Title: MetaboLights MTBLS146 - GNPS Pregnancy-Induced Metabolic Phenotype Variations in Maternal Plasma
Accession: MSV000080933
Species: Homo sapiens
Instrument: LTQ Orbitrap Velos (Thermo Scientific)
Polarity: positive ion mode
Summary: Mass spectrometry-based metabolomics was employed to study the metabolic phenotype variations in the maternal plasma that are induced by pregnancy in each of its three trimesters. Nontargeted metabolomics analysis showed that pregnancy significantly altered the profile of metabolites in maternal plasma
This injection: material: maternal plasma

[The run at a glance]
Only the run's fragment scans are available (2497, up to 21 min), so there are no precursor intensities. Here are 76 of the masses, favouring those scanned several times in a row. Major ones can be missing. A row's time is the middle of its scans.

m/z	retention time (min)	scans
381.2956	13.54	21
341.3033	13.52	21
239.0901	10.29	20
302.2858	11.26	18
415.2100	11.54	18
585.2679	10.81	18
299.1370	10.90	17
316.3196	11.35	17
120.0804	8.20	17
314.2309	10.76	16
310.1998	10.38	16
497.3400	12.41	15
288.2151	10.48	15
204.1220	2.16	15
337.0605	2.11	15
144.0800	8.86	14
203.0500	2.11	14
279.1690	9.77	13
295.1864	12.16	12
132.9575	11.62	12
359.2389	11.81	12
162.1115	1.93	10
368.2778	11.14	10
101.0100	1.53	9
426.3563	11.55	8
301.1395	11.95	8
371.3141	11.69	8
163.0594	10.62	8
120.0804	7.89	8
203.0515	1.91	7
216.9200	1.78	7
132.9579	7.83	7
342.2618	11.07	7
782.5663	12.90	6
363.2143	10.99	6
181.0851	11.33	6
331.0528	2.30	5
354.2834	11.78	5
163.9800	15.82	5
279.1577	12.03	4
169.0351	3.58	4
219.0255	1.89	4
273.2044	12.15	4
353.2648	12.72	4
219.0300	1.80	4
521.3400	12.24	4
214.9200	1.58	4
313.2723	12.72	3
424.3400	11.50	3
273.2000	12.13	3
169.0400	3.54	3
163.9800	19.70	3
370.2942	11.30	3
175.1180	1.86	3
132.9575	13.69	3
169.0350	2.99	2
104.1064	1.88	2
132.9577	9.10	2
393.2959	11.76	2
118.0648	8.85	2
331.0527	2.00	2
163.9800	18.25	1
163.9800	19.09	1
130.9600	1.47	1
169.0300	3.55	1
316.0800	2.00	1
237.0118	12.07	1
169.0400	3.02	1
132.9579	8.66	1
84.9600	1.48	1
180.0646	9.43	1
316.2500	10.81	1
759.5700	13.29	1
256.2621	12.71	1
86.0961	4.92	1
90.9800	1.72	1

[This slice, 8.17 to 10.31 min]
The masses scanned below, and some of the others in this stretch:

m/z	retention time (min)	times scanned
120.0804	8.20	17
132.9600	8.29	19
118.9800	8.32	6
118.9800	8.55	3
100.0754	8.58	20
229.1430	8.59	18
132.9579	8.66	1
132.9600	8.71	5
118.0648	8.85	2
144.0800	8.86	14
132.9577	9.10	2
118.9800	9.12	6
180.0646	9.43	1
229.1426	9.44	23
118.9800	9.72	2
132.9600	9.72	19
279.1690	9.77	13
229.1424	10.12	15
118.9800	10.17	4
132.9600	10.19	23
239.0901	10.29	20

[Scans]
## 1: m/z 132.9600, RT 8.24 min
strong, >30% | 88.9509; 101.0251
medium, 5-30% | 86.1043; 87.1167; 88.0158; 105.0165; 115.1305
Likely inorganic or metal-containing ion. A better scan would help confirm this.

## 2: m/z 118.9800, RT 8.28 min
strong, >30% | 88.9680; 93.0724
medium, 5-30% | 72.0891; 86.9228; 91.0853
Likely inorganic or metal-containing ion. A better scan would help confirm this.

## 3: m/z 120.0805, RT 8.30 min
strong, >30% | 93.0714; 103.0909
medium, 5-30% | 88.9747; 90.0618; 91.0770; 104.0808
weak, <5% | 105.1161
Best ion formula, uncertain: C8H10N+. A better scan would help confirm this.
Peak assignments: 93.0714 C7H9+ (loss of HCN)

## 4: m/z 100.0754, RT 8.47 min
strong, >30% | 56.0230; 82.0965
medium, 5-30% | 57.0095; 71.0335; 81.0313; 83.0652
Best ion formula, uncertain: C5H10NO+. A better scan would help confirm this. Some main peaks are unassigned, so the spectrum may be mixed.

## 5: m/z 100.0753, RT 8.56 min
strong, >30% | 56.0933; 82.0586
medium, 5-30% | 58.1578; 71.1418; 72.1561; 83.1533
Best ion formula, uncertain: C5H10NO+. A better scan would help confirm this. Some main peaks are unassigned, so the spectrum may be mixed.

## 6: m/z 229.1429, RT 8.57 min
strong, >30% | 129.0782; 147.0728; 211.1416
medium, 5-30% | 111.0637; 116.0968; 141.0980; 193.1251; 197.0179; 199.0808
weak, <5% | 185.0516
Best ion formula, uncertain: C12H21O4+. A better scan would help confirm this. Some main peaks are unassigned, so the spectrum may be mixed.

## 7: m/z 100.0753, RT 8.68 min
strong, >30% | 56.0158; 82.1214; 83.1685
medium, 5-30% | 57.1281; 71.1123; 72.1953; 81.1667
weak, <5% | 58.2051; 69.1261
Composition C5H10NO+; not identified further. A better scan would help confirm this. Some main peaks are unassigned, so the spectrum may be mixed.

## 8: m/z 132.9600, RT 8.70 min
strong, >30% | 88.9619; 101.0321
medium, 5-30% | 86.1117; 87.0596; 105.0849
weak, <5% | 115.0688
Likely inorganic or metal-containing ion. A better scan would help confirm this.

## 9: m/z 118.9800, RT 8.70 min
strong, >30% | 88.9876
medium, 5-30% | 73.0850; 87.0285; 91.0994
Likely inorganic or metal-containing ion. A better scan would help confirm this.

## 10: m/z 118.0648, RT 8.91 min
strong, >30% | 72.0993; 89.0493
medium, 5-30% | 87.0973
Best ion formula, uncertain: C8H8N+. A better scan would help confirm this. Some main peaks are unassigned, so the spectrum may be mixed.

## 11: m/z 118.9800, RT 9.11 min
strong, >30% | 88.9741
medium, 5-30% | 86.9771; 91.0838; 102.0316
Likely inorganic or metal-containing ion. A better scan would help confirm this.

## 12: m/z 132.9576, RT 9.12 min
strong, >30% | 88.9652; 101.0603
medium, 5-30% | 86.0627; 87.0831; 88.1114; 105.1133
Likely inorganic or metal-containing ion. A better scan would help confirm this.

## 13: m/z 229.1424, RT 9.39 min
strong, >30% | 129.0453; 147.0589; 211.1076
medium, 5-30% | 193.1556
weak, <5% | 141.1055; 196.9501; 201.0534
Best ion formula, uncertain: C12H21O4+. A better scan would help confirm this. Some main peaks are unassigned, so the spectrum may be mixed.

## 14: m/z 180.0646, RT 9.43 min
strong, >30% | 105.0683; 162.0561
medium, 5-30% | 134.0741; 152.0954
[M+H]+ of C9H9NO3; best candidate, uncertain: Hippuric acid, O=C(O)CNC(=O)c1ccccc1. A better scan would help confirm this.
Peak assignments: 105.0683 C8H9+ (loss of CHNO3) | 162.0561 C9H8NO2+ (loss of H2O)
Possible structures for C9H9NO3 [M+H]+ (probability): 0.63 Hippuric acid, O=C(O)CNC(=O)c1ccccc1 | 0.37 not listed

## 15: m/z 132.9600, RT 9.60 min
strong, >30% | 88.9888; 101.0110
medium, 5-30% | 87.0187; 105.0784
Likely inorganic or metal-containing ion. A better scan would help confirm this.

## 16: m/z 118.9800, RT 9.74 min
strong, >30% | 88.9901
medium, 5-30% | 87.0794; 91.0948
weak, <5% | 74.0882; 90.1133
Likely inorganic or metal-containing ion. A better scan would help confirm this.

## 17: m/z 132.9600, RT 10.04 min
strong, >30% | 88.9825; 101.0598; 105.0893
Likely inorganic or metal-containing ion. A better scan would help confirm this.

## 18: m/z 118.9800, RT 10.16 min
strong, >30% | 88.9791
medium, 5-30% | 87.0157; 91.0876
Likely inorganic or metal-containing ion. A better scan would help confirm this.

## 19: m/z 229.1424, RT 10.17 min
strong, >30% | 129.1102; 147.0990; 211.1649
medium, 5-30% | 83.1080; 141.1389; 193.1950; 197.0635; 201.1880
Composition C12H21O4+; not identified further. A better scan would help confirm this. Some main peaks are unassigned, so the spectrum may be mixed.

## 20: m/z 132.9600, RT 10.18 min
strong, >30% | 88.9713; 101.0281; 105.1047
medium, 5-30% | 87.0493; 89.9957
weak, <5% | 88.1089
Likely inorganic or metal-containing ion. A better scan would help confirm this.

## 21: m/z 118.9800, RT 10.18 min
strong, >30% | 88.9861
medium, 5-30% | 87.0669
Likely inorganic or metal-containing ion. A better scan would help confirm this.

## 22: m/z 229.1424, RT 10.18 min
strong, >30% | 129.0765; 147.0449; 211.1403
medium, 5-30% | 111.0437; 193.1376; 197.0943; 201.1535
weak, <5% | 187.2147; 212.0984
Best ion formula, uncertain: C12H21O4+. Some main peaks are unassigned, so the spectrum may be mixed.

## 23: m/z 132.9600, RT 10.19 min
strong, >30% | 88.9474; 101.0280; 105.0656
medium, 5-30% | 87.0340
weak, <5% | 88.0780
Likely inorganic or metal-containing ion. A better scan would help confirm this.

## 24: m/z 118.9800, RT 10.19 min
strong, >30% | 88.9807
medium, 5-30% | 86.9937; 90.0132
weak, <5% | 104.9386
Likely inorganic or metal-containing ion. A better scan would help confirm this.

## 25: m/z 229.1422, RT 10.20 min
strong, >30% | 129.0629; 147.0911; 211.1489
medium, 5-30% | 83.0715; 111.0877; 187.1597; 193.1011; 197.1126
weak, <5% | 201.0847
Best ion formula, uncertain: C12H21O4+. A better scan would help confirm this. Some main peaks are unassigned, so the spectrum may be mixed.

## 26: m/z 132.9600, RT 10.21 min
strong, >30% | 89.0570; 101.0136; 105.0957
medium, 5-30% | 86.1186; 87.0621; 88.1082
Likely inorganic or metal-containing ion. A better scan would help confirm this.

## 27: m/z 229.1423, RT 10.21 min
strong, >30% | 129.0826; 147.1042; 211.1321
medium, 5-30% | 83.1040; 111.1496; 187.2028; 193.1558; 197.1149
Best ion formula, uncertain: C12H21O4+. A better scan would help confirm this.
Peak assignments: 211.1321 C12H19O3+ (loss of H2O)

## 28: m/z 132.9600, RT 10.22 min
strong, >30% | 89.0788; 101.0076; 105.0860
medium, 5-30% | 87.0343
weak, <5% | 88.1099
Likely inorganic or metal-containing ion. A better scan would help confirm this.

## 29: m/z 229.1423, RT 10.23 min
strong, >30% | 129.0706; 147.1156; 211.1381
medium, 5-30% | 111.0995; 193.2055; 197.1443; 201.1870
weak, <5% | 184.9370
Best ion formula, uncertain: C12H21O4+. A better scan would help confirm this. Some main peaks are unassigned, so the spectrum may be mixed.

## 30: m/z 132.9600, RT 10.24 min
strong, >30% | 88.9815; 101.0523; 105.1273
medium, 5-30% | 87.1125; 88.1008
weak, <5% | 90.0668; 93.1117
Likely inorganic or metal-containing ion. A better scan would help confirm this.

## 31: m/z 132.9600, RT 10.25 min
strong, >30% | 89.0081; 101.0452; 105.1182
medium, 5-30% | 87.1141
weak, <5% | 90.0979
Likely inorganic or metal-containing ion. A better scan would help confirm this.

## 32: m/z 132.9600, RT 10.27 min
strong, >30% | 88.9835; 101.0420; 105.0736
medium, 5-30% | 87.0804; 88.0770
Likely inorganic or metal-containing ion. A better scan would help confirm this.

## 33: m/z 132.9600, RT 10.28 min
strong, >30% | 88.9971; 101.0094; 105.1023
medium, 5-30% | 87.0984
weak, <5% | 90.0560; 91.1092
Likely inorganic or metal-containing ion. A better scan would help confirm this.

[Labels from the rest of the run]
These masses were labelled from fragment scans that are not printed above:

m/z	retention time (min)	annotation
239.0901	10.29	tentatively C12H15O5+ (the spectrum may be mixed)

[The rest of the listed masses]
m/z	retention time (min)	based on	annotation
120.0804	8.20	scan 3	tentatively C8H10N+
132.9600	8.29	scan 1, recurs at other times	probably an inorganic or metal-containing ion (perhaps background, or a peak's tail)
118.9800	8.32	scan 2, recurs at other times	probably an inorganic or metal-containing ion (perhaps background, or a peak's tail)
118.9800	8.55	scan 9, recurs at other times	probably an inorganic or metal-containing ion (perhaps background, or a peak's tail)
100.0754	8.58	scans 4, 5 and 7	tentatively C5H10NO+ (the spectrum may be mixed)
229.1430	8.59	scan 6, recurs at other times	tentatively C12H21O4+ (the spectrum may be mixed) (perhaps background, or a peak's tail)
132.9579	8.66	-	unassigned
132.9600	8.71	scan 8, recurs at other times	probably an inorganic or metal-containing ion (perhaps background, or a peak's tail)
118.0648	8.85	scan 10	tentatively C8H8N+ (the spectrum may be mixed)
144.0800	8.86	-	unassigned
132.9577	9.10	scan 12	probably an inorganic or metal-containing ion
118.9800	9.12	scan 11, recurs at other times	probably an inorganic or metal-containing ion (perhaps background, or a peak's tail)
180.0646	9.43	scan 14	tentatively Hippuric acid, C9H9NO3 [M+H]+
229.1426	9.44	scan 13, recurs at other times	tentatively C12H21O4+ (the spectrum may be mixed) (perhaps background, or a peak's tail)
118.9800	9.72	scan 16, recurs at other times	probably an inorganic or metal-containing ion (perhaps background, or a peak's tail)
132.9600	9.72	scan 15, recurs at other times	probably an inorganic or metal-containing ion (perhaps background, or a peak's tail)
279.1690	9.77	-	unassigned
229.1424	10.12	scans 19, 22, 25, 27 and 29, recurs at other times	probably C12H21O4+ (the spectrum may be mixed) (perhaps background, or a peak's tail)
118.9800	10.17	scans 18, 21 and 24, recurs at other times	probably an inorganic or metal-containing ion (perhaps background, or a peak's tail)
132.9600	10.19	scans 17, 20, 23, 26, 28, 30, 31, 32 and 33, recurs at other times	probably an inorganic or metal-containing ion (perhaps background, or a peak's tail)